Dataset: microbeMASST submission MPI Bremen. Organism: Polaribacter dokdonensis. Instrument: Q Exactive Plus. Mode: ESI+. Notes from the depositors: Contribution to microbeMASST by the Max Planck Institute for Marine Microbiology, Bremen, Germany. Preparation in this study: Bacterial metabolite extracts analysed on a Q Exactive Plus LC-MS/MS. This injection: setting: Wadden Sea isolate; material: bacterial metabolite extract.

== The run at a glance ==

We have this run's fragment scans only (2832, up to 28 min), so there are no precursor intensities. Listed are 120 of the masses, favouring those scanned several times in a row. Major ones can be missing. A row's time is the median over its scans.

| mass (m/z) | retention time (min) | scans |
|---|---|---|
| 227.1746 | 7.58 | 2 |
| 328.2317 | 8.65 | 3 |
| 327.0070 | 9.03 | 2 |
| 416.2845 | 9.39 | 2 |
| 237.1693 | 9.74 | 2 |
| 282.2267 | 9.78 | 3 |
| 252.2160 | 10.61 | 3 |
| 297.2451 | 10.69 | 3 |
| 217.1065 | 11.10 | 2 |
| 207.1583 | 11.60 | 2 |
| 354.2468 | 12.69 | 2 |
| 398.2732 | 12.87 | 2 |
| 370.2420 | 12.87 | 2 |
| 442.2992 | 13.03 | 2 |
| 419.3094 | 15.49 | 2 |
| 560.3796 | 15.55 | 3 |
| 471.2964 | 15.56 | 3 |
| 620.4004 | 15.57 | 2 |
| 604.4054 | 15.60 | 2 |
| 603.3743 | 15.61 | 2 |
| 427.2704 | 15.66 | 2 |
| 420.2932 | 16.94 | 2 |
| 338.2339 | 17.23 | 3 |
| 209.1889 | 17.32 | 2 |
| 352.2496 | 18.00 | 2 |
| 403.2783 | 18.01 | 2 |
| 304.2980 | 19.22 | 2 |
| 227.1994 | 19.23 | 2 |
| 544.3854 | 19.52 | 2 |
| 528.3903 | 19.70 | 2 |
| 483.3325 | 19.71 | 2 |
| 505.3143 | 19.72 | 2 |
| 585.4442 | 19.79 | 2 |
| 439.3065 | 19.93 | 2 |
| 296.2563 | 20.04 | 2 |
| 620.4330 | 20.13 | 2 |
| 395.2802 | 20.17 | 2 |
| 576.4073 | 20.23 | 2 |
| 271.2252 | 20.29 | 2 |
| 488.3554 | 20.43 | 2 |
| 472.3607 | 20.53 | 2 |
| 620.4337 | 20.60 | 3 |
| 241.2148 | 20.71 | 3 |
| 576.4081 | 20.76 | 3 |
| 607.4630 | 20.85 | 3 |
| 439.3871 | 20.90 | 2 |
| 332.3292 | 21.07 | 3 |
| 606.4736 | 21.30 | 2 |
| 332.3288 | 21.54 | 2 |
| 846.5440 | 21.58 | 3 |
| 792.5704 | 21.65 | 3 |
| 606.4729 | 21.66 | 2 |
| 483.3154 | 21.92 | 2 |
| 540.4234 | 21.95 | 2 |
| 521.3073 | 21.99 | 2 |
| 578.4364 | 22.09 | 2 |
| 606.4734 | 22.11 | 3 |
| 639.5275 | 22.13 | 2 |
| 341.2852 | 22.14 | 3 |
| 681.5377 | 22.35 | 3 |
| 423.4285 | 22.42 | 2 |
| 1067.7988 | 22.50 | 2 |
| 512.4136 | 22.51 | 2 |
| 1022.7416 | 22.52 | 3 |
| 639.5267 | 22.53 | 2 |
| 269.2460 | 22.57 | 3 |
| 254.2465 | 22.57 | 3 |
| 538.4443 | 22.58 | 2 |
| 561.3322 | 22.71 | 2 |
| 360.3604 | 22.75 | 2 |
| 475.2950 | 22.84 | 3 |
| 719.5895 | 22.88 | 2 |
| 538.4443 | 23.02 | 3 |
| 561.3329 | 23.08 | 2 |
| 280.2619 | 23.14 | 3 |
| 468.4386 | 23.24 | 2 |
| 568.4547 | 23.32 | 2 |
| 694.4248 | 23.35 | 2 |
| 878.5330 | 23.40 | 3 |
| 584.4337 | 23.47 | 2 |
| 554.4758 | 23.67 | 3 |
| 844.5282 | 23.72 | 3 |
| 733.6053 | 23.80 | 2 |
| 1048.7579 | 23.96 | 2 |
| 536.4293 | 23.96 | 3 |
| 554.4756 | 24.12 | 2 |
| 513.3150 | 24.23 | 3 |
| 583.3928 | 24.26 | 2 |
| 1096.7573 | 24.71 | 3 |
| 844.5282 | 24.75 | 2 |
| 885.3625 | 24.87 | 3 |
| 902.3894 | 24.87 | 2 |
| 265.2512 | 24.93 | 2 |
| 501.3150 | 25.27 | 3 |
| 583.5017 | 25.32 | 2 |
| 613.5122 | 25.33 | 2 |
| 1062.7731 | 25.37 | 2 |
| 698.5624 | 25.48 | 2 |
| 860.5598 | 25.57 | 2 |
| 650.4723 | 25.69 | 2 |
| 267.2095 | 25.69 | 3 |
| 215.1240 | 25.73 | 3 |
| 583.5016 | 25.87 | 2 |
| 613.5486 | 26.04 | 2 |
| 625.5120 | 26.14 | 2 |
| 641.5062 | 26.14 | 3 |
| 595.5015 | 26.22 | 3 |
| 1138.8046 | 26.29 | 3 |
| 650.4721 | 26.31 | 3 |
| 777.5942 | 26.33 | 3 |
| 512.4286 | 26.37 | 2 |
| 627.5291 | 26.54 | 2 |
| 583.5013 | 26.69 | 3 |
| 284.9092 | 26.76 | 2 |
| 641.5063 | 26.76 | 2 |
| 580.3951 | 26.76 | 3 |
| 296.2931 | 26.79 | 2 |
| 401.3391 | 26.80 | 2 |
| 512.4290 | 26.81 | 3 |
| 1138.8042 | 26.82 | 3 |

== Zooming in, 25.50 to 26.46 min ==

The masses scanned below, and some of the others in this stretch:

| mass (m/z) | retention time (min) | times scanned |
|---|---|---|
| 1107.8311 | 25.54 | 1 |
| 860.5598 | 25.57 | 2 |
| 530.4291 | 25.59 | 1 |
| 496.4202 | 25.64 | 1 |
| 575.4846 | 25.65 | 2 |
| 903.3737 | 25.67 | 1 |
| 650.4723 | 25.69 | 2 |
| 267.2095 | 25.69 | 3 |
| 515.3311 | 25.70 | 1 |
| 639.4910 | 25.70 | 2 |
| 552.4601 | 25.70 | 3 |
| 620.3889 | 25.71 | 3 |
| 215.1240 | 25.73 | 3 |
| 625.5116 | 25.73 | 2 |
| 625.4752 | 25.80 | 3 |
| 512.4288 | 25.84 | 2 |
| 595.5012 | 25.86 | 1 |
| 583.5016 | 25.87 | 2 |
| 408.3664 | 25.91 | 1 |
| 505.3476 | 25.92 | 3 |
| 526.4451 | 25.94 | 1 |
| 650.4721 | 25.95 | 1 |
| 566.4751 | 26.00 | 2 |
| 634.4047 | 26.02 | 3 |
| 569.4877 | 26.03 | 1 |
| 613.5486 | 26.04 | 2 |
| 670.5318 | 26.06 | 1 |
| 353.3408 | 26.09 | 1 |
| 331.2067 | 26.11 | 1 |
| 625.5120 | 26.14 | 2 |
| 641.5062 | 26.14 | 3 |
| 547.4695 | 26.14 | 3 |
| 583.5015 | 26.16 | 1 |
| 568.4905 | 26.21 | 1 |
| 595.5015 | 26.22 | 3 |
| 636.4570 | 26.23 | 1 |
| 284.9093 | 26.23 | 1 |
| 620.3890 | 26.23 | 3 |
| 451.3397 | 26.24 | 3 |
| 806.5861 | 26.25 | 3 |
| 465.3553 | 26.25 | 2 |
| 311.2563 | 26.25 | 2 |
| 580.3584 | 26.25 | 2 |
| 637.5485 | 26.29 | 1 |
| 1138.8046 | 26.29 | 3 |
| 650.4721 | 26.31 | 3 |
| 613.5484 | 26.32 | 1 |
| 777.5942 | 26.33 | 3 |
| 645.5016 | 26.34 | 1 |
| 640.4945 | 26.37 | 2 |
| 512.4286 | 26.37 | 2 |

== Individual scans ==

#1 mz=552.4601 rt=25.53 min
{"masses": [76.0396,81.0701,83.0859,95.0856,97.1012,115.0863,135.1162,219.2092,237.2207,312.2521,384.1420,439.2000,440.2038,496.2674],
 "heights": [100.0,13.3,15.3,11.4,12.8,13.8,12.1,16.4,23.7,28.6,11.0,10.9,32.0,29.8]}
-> C33H62NO5+; most likely C33H61NO5 as [M+H]+. No structure assigned. Class: Carboxylic acids and derivatives.
Peaks:
76.0396 C2H6NO2+
81.0701 C6H9+
83.0859 C6H11+
95.0856 C7H11+
97.1012 C7H13+
135.1162 C10H15+
237.2207 C16H29O+
312.2521 C18H34NO3+
Candidates for C33H61NO5 [M+H]+, with the chance of each:
CC(C)CCCCCCCC=CCCC(=O)OC(CCCCCCCCCCC(C)C)CC(=O)NCC(=O)O, p=0.18
2-[8-[(Z)-pentadec-9-enoyl]oxyhexadecanoylamino]acetic acid, CCCCCC=CCCCCCCCC(=O)OC(CCCCCCCC)CCCCCCC(=O)NCC(=O)O, p=0.06
2-[8-[(Z)-hexadec-9-enoyl]oxypentadecanoylamino]acetic acid, CCCCCCC=CCCCCCCCC(=O)OC(CCCCCCC)CCCCCCC(=O)NCC(=O)O, p=0.03
not listed, p=0.73

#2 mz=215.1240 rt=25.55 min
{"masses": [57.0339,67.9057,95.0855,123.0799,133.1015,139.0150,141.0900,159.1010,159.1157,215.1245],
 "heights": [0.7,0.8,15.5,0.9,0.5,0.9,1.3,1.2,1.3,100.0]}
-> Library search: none. Formula candidates: C9H20NaO4+, score 0.08.

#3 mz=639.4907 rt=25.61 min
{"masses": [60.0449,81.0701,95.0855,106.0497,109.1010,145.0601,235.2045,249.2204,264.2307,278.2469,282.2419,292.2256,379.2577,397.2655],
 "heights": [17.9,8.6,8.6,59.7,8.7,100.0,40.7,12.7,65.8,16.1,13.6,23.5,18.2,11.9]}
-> C36H67N2O7+; most likely C36H66N2O7 as [M+H]+. No structure assigned. Class: Carboxylic acids and derivatives.
Peaks:
60.0449 C2H6NO+
81.0701 C6H9+
95.0855 C7H11+
106.0497 C3H8NO3+
109.1010 C8H13+
145.0601 C5H9N2O3+
235.2045 C16H27O+
249.2204 C17H29O+
278.2469 C18H32NO+
282.2419 C17H32NO2+
292.2256 C18H30NO2+
379.2577 C21H35N2O4+
Candidates for C36H66N2O7 [M+H]+, with the chance of each:
CCCCCCC=CC(CCCCCCC(=O)NCC(=O)NC(CO)C(=O)O)OC(=O)CCCCCCCCCCCCCC, p=0.07
CC(C)CCCCCCCC=CCCC(=O)OC(CCCCCCCCCCC(C)C)CC(=O)NCC(=O)NC(CO)C(=O)O, p=0.04
not listed, p=0.89

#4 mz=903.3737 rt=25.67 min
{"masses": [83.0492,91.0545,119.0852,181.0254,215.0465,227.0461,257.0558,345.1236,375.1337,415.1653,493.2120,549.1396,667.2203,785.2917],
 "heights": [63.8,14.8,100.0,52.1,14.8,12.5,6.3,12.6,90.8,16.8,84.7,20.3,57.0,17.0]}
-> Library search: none. No formula scored well. Fragments with one fitting formula: 119.0852 C9H11+, 91.0545 C7H7+, 83.0492 C5H7O+.

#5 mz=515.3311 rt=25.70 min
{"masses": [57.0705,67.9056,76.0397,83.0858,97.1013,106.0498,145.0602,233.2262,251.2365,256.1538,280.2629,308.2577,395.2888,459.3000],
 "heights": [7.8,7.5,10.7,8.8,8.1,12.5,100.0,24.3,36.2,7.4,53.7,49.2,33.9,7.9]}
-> C26H47N2O8+; most likely C26H46N2O8 as [M+H]+. No structure assigned.
Peaks:
57.0705 C4H9+
76.0397 C2H6NO2+
83.0858 C6H11+
97.1013 C7H13+
106.0498 C3H8NO3+
145.0602 C5H9N2O3+
233.2262 C17H29+
251.2365 C17H31O+
256.1538 C13H22NO4+
280.2629 C18H34NO+
308.2577 C19H34NO2+
395.2888 C22H39N2O4+ (C4H8O4 lost)

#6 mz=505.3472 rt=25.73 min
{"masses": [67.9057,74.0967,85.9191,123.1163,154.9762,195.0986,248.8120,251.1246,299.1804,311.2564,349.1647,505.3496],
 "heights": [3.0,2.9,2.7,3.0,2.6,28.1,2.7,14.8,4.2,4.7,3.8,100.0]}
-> C28H50NaO6+; most likely C28H50O6 as [M+Na]+. No structure assigned. Class: Glycerolipids.
Peaks:
123.1163 C9H15+
195.0986 C9H16NaO3+
251.1246 C12H20NaO4+
311.2564 C17H36NaO3+ (C11H14O3 lost)
505.3496 C28H50NaO6+ precursor

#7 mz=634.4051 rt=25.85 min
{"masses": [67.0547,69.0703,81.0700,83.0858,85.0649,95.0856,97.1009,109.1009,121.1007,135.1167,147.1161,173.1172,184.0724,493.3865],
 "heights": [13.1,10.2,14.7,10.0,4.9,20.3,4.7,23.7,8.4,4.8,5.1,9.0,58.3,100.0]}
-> Ion formula C32H61NO9P+; adduct and structure open. Class: Glycerophospholipids.
Peaks:
67.0547 C5H7+
69.0703 C5H9+
81.0700 C6H9+
83.0858 C6H11+
85.0649 C5H9O+
95.0856 C7H11+
97.1009 C7H13+
109.1009 C8H13+
121.1007 C9H13+
135.1167 C10H15+
147.1161 C11H15+
173.1172 C9H17O3+
184.0724 C5H15NO4P+
493.3865 C30H53O5+ (C2H8NO4P lost)

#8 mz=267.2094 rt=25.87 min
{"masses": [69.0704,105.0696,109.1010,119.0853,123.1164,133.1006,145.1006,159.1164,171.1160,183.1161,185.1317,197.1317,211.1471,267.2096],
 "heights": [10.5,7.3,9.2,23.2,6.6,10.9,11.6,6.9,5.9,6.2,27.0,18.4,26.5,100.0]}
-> Ion formula C20H27+; adduct and structure open.
Peaks:
69.0704 C5H9+ (C15H18 lost)
105.0696 C8H9+ (C12H18 lost)
109.1010 C8H13+ (C12H14 lost)
119.0853 C9H11+ (C11H16 lost)
123.1164 C9H15+ (C11H12 lost)
133.1006 C10H13+ (C10H14 lost)
145.1006 C11H13+ (C9H14 lost)
159.1164 C12H15+ (C8H12 lost)
171.1160 C13H15+ (C7H12 lost)
183.1161 C14H15+ (C6H12 lost)
185.1317 C14H17+ (C6H10 lost)
197.1317 C15H17+ (C5H10 lost)
211.1471 C16H19+ (C4H8 lost)
267.2096 C20H27+ precursor

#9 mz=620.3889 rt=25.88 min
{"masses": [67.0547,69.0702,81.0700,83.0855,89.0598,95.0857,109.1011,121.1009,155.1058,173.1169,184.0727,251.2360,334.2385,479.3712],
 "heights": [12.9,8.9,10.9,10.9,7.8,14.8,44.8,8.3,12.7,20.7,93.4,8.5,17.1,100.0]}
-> Ion formula C31H59NO9P+; adduct and structure open. Class: Glycerophospholipids.
Peaks:
67.0547 C5H7+
69.0702 C5H9+
81.0700 C6H9+
83.0855 C6H11+
95.0857 C7H11+
109.1011 C8H13+
121.1009 C9H13+
155.1058 C9H15O2+
173.1169 C9H17O3+
184.0727 C5H15NO4P+
251.2360 C17H31O+
334.2385 C20H32NO3+
479.3712 C29H51O5+ (C2H8NO4P lost)

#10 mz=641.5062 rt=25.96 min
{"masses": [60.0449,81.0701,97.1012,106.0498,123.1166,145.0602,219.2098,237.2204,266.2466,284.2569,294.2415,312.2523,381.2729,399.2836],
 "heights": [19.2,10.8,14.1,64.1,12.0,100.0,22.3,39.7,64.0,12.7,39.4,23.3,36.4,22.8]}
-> C36H69N2O7+; most likely C36H68N2O7 as [M+H]+. No structure assigned. Class: Carboxylic acids and derivatives.
Peaks:
60.0449 C2H6NO+
81.0701 C6H9+
97.1012 C7H13+
106.0498 C3H8NO3+
123.1166 C9H15+
145.0602 C5H9N2O3+
219.2098 C16H27+
237.2204 C16H29O+
266.2466 C17H32NO+
294.2415 C18H32NO2+
312.2523 C18H34NO3+
381.2729 C21H37N2O4+
399.2836 C21H39N2O5+
Candidates for C36H68N2O7 [M+H]+, with the chance of each:
CC(C)CCCCCCCCCCCC(=O)OC(CCCCCCCCCCC(C)C)CC(=O)NCC(=O)NC(CO)C(=O)O, p=0.10
Topostin D (D640), CCCCCCCCCCCCCC(CC(=O)NCC(=O)NC(CO)C(=O)O)OC(=O)CCCCCCCCCCCC(C)C, p=0.08
not listed, p=0.82

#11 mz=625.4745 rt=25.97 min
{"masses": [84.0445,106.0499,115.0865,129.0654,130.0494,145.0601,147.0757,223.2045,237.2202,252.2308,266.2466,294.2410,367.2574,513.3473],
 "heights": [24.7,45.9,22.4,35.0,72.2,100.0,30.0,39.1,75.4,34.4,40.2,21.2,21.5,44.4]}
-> Tentatively CCCCC=CCCCCCCCC(=O)OC(CCCCCCCC)CCCCCCC(=O)NCC(=O)NC(CO)C(=O)O or a related isomer (C35H64N2O7, [M+H]+). Class: Carboxylic acids and derivatives.
Peaks:
84.0445 C4H6NO+
106.0499 C3H8NO3+
115.0865 C5H11N2O+
129.0654 C5H9N2O2+
130.0494 C5H8NO3+
145.0601 C5H9N2O3+
147.0757 C5H11N2O3+
223.2045 C15H27O+
237.2202 C16H29O+
266.2466 C17H32NO+
367.2574 C20H35N2O4+
Candidates for C35H64N2O7 [M+H]+, with the chance of each:
CCCCC=CCCCCCCCC(=O)OC(CCCCCCCC)CCCCCCC(=O)NCC(=O)NC(CO)C(=O)O, p=0.15
CCCCCC=CCCCCCCCC(=O)OC(CCCCCCC)CCCCCCC(=O)NCC(=O)NC(CO)C(=O)O, p=0.04
CC(C)CCCCCCCC=CCCC(=O)OC(CCCCCCCCCC(C)C)CC(=O)NCC(=O)NC(CO)C(=O)O (in silico), p=0.03
not listed, p=0.78

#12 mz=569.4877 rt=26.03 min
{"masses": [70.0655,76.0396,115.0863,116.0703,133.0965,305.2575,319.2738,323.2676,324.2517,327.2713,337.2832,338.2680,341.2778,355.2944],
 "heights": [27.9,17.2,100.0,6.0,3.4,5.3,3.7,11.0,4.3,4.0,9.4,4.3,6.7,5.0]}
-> C33H65N2O5+; most likely C33H64N2O5 as [M+H]+. No structure assigned. Class: Carboxylic acids and derivatives.
Peaks:
70.0655 C4H8N+
76.0396 C2H6NO2+
115.0863 C5H11N2O+
116.0703 C5H10NO2+
305.2575 C19H33N2O+
324.2517 C19H34NO3+
337.2832 C20H37N2O2+
338.2680 C20H36NO3+
355.2944 C20H39N2O3+
Candidates for C33H64N2O5 [M+H]+, with the chance of each:
CCCCCCCCCCCCC(=O)OC(CCCCCCCCCCCC)CC(=O)NC(CCCN)C(=O)O (in silico), p=0.08
CCCCCCCCCCCCCC(=O)OC(CCCCCC)CCCCCCC(=O)NC(CCCN)C(=O)O, p=0.06
not listed, p=0.86

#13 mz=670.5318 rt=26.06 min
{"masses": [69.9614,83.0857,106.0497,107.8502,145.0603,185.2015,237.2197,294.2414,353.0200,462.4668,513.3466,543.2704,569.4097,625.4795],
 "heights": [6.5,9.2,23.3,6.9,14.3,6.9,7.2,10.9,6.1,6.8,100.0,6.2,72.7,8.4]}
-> Ion formula C37H72N3O7+; adduct and structure open. A better scan would help confirm this. Much of the strong signal is not assigned to this ion.

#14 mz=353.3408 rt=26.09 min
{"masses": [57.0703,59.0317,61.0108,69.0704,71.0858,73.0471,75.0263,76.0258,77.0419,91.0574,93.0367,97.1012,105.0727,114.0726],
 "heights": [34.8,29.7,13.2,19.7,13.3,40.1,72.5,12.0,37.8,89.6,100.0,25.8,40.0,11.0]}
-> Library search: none. No formula scored well. Fragments with one fitting formula: 97.1012 C7H13+, 71.0858 C5H11+, 69.0704 C5H9+, 57.0703 C4H9+.

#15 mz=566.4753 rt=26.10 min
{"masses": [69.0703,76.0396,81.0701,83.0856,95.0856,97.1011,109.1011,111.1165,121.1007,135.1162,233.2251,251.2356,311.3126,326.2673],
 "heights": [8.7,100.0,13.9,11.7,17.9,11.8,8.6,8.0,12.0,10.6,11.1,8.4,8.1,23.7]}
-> C34H64NO5+; most likely C34H63NO5 as [M+H]+. No structure assigned. Class: Carboxylic acids and derivatives.
Peaks:
69.0703 C5H9+
76.0396 C2H6NO2+
81.0701 C6H9+
83.0856 C6H11+
95.0856 C7H11+
97.1011 C7H13+
109.1011 C8H13+
111.1165 C8H15+
121.1007 C9H13+
135.1162 C10H15+
326.2673 C19H36NO3+
Candidates for C34H63NO5 [M+H]+, with the chance of each:
CC(C)CCCCCCCC=CCCC(=O)OC(CCCCCCCCCCCC(C)C)CC(=O)NCC(=O)O, p=0.21
CCCCCC=CCCCCCCCC(=O)OC(CCCCCCCC)CCCCCCCC(=O)NCC(=O)O, p=0.07
2-[8-[(Z)-hexadec-9-enoyl]oxyhexadecanoylamino]acetic acid, CCCCCCC=CCCCCCCCC(=O)OC(CCCCCCCC)CCCCCCC(=O)NCC(=O)O, p=0.03
not listed, p=0.69

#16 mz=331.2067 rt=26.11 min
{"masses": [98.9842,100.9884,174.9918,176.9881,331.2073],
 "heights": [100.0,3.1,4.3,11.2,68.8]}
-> C15H32NaO6+; most likely C15H32O6 as [M+Na]+. No structure assigned. Class: Organooxygen compounds. This ion alone may not settle the call.

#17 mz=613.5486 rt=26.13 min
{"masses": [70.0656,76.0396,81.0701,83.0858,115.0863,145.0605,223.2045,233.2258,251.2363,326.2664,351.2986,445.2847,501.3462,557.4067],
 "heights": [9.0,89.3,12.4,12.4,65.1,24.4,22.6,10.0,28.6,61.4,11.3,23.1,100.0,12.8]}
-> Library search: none. No formula scored well. Fragments with one fitting formula: 145.0605 C5H9N2O3+, 115.0863 C5H11N2O+, 83.0858 C6H11+, 81.0701 C6H9+, 76.0396 C2H6NO2+, 70.0656 C4H8N+.

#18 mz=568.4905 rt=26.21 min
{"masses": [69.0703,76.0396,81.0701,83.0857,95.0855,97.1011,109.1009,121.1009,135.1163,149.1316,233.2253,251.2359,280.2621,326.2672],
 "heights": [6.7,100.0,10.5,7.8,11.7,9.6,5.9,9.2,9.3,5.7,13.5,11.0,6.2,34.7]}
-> Tentatively CC(C)CCCCCCCCCCCC(=O)OC(CCCCCCCCCCCC(C)C)CC(=O)NCC(=O)O or a related isomer (C34H65NO5, [M+H]+). Class: Carboxylic acids and derivatives.
Peaks:
69.0703 C5H9+
76.0396 C2H6NO2+
81.0701 C6H9+
83.0857 C6H11+
95.0855 C7H11+
97.1011 C7H13+
109.1009 C8H13+
121.1009 C9H13+
135.1163 C10H15+
149.1316 C11H17+
233.2253 C17H29+
251.2359 C17H31O+
280.2621 C18H34NO+
Candidates for C34H65NO5 [M+H]+, with the chance of each:
CC(C)CCCCCCCCCCCC(=O)OC(CCCCCCCCCCCC(C)C)CC(=O)NCC(=O)O, p=0.30
not listed, p=0.70

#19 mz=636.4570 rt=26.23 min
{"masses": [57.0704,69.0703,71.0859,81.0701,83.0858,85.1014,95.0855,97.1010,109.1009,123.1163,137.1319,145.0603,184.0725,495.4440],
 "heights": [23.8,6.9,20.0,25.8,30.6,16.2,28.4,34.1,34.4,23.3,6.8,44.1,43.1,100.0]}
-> Ion formula C33H67NO8P+; adduct and structure open. Class: Glycerophospholipids.
Peaks:
57.0704 C4H9+
69.0703 C5H9+
71.0859 C5H11+
81.0701 C6H9+
83.0858 C6H11+
85.1014 C6H13+
95.0855 C7H11+
97.1010 C7H13+
109.1009 C8H13+
123.1163 C9H15+
137.1319 C10H17+
184.0725 C5H15NO4P+

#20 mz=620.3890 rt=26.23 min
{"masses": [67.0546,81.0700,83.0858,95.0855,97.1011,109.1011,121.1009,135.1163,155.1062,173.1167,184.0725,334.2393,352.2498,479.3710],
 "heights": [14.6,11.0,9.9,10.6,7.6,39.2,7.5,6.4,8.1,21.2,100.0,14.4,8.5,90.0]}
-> Tentative composition C31H59NO9P+.
Peaks:
67.0546 C5H7+
81.0700 C6H9+
83.0858 C6H11+
95.0855 C7H11+
97.1011 C7H13+
109.1011 C8H13+
121.1009 C9H13+
135.1163 C10H15+
155.1062 C9H15O2+
173.1167 C9H17O3+
184.0725 C5H15NO4P+
479.3710 C29H51O5+ (C2H8NO4P lost)

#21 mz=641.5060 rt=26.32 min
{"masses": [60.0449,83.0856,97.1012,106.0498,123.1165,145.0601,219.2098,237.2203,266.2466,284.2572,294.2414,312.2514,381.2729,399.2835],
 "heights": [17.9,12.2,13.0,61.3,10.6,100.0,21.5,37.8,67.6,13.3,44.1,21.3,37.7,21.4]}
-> C36H69N2O7+; most likely C36H68N2O7 as [M+H]+. No structure assigned. Class: Carboxylic acids and derivatives.
Peaks:
60.0449 C2H6NO+
83.0856 C6H11+
97.1012 C7H13+
106.0498 C3H8NO3+
123.1165 C9H15+
145.0601 C5H9N2O3+
219.2098 C16H27+
237.2203 C16H29O+
266.2466 C17H32NO+
284.2572 C17H34NO2+
294.2414 C18H32NO2+
381.2729 C21H37N2O4+
399.2835 C21H39N2O5+
Candidates for C36H68N2O7 [M+H]+, with the chance of each:
CC(C)CCCCCCCCCCCC(=O)OC(CCCCCCCCCCC(C)C)CC(=O)NCC(=O)NC(CO)C(=O)O, p=0.10
Topostin D (D640), CCCCCCCCCCCCCC(CC(=O)NCC(=O)NC(CO)C(=O)O)OC(=O)CCCCCCCCCCCC(C)C, p=0.08
not listed, p=0.82

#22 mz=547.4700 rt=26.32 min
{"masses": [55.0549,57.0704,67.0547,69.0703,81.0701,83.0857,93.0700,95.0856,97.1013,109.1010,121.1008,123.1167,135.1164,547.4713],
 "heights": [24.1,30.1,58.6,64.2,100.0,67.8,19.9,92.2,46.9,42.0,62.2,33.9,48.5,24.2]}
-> Ion formula C35H63O4+; adduct and structure open. Class: Glycerolipids.
Peaks:
55.0549 C4H7+
57.0704 C4H9+
67.0547 C5H7+
69.0703 C5H9+
81.0701 C6H9+
83.0857 C6H11+
93.0700 C7H9+
95.0856 C7H11+
97.1013 C7H13+
109.1010 C8H13+
121.1008 C9H13+
123.1167 C9H15+
135.1164 C10H15+
547.4713 C35H63O4+ precursor

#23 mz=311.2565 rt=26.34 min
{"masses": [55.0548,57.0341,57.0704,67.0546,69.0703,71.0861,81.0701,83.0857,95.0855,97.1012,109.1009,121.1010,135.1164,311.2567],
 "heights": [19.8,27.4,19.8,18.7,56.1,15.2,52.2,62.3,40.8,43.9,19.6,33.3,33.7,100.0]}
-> Ion formula C19H35O3+; adduct and structure open. Class: Glycerolipids.
Peaks:
55.0548 C4H7+
57.0341 C3H5O+
57.0704 C4H9+
67.0546 C5H7+
69.0703 C5H9+
71.0861 C5H11+
81.0701 C6H9+
83.0857 C6H11+
95.0855 C7H11+
97.1012 C7H13+
109.1009 C8H13+
121.1010 C9H13+ (C10H22O3 lost)
135.1164 C10H15+ (C9H20O3 lost)
311.2567 C19H35O3+ precursor

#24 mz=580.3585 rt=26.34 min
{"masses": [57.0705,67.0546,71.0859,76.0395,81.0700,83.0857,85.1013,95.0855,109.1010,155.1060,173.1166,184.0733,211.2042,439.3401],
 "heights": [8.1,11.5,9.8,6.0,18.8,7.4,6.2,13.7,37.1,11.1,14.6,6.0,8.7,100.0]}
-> Ion formula C28H55NO9P+; adduct and structure open. Class: Glycerophospholipids.
Peaks:
57.0705 C4H9+
67.0546 C5H7+
71.0859 C5H11+
76.0395 C2H6NO2+
81.0700 C6H9+
83.0857 C6H11+
85.1013 C6H13+
95.0855 C7H11+
109.1010 C8H13+
155.1060 C9H15O2+
173.1166 C9H17O3+
184.0733 C5H15NO4P+
439.3401 C26H47O5+ (C2H8NO4P lost)

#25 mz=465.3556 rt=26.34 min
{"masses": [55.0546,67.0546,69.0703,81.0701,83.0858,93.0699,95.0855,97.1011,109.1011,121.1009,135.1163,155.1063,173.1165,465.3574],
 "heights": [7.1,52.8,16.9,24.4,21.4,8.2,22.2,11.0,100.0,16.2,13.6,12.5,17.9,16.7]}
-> Tentative composition C28H49O5+. Possibly formed in the source.
Peaks:
55.0546 C4H7+
67.0546 C5H7+
69.0703 C5H9+
81.0701 C6H9+
83.0858 C6H11+
93.0699 C7H9+
95.0855 C7H11+
97.1011 C7H13+
109.1011 C8H13+
121.1009 C9H13+
135.1163 C10H15+
155.1063 C9H15O2+
173.1165 C9H17O3+
465.3574 C28H49O5+ precursor

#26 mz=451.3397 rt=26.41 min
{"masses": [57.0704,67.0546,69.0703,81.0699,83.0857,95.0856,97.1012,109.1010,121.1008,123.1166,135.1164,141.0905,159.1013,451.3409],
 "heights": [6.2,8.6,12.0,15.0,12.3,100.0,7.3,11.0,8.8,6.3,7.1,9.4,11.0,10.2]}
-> Ion formula C27H47O5+; adduct and structure open. Possibly formed in the source.
Peaks:
57.0704 C4H9+
67.0546 C5H7+
69.0703 C5H9+
81.0699 C6H9+
83.0857 C6H11+
95.0856 C7H11+
97.1012 C7H13+
109.1010 C8H13+
121.1008 C9H13+
123.1166 C9H15+
135.1164 C10H15+
141.0905 C8H13O2+
159.1013 C8H15O3+
451.3409 C27H47O5+ precursor

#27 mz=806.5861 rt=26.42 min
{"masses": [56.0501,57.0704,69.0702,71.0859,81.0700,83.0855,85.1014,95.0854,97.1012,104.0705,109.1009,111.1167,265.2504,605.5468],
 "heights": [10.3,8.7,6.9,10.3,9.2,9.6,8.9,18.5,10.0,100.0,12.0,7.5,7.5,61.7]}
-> A weak lead: PS 37:0, C43H84NO10P, [M+H]+.
Peaks:
56.0501 C3H6N+
57.0704 C4H9+
69.0702 C5H9+
71.0859 C5H11+
81.0700 C6H9+
83.0855 C6H11+
85.1014 C6H13+
95.0854 C7H11+
97.1012 C7H13+
104.0705 C4H10NO2+
109.1009 C8H13+
111.1167 C8H15+

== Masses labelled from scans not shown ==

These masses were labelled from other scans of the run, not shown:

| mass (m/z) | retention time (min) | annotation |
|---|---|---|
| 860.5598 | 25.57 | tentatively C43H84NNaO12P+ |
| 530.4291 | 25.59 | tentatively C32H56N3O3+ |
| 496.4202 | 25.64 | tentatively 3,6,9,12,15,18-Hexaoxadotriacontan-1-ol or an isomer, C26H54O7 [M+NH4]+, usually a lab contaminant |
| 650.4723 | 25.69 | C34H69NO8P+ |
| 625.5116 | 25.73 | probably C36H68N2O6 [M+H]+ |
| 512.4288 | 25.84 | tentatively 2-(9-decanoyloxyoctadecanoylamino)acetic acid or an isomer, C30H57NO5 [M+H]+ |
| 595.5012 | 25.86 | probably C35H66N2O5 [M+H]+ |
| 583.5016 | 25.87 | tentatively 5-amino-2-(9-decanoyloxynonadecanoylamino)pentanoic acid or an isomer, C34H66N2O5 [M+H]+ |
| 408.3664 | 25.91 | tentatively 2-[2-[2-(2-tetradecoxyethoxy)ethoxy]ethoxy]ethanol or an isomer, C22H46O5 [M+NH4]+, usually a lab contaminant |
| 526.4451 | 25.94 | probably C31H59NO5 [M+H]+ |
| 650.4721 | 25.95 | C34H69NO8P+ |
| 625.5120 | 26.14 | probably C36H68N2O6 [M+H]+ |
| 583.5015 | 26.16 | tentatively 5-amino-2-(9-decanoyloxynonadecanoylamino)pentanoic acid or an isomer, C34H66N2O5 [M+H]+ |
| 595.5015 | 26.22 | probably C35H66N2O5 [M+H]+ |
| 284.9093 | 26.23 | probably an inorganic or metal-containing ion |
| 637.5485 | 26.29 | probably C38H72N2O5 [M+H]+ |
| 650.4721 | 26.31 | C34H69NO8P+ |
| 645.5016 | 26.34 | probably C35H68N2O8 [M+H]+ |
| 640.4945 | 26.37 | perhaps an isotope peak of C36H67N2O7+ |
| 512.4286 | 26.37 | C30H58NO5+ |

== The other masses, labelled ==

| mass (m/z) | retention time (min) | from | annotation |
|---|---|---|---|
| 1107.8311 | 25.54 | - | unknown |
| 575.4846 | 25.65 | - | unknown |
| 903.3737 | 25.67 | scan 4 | unknown |
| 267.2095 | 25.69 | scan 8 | C20H27+ |
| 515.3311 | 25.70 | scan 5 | probably C26H46N2O8 [M+H]+ |
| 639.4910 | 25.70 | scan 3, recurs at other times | probably C36H66N2O7 [M+H]+ (perhaps background, or a peak's tail) |
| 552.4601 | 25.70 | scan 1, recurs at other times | probably C33H61NO5 [M+H]+ (perhaps background, or a peak's tail) |
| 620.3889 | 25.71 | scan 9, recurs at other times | C31H59NO9P+ (perhaps background, or a peak's tail) |
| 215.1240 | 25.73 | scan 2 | unknown |
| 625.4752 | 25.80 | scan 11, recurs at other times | tentatively CCCCC=CCCCCCCCC(=O)OC(CCCCCCCC)CCCCCCC(=O)NCC(=O)NC(CO)C(=O)O or an isomer, C35H64N2O7 [M+H]+ (perhaps background, or a peak's tail) |
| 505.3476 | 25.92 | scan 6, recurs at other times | probably C28H50O6 [M+Na]+ (perhaps background, or a peak's tail) |
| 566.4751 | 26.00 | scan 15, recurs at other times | probably C34H63NO5 [M+H]+ (perhaps background, or a peak's tail) |
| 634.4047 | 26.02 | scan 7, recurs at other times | C32H61NO9P+ (perhaps background, or a peak's tail) |
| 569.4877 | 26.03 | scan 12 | probably C33H64N2O5 [M+H]+ |
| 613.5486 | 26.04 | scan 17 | unknown |
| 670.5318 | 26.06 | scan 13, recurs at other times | probably C37H72N3O7+ (the spectrum may be mixed) (perhaps background, or a peak's tail) |
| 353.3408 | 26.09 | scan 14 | unknown |
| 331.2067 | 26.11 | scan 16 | probably C15H32O6 [M+Na]+ |
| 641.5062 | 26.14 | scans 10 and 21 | probably C36H68N2O7 [M+H]+ |
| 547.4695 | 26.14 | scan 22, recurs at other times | C35H63O4+ (perhaps background, or a peak's tail) |
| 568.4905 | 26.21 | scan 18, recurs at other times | tentatively CC(C)CCCCCCCCCCCC(=O)OC(CCCCCCCCCCCC(C)C)CC(=O)NCC(=O)O or an isomer, C34H65NO5 [M+H]+ (perhaps background, or a peak's tail) |
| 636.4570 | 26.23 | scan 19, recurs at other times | C33H67NO8P+ (perhaps background, or a peak's tail) |
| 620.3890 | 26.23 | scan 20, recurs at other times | tentatively C31H59NO9P+ (perhaps background, or a peak's tail) |
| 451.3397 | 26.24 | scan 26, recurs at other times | C27H47O5+ (perhaps background, or a peak's tail) |
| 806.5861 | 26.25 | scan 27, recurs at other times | tentatively PS 37:0, C43H84NO10P [M+H]+ (perhaps background, or a peak's tail) |
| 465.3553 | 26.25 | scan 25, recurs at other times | tentatively C28H49O5+ (perhaps background, or a peak's tail) |
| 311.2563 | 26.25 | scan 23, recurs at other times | C19H35O3+ (perhaps background, or a peak's tail) |
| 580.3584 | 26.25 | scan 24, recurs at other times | C28H55NO9P+ (perhaps background, or a peak's tail) |
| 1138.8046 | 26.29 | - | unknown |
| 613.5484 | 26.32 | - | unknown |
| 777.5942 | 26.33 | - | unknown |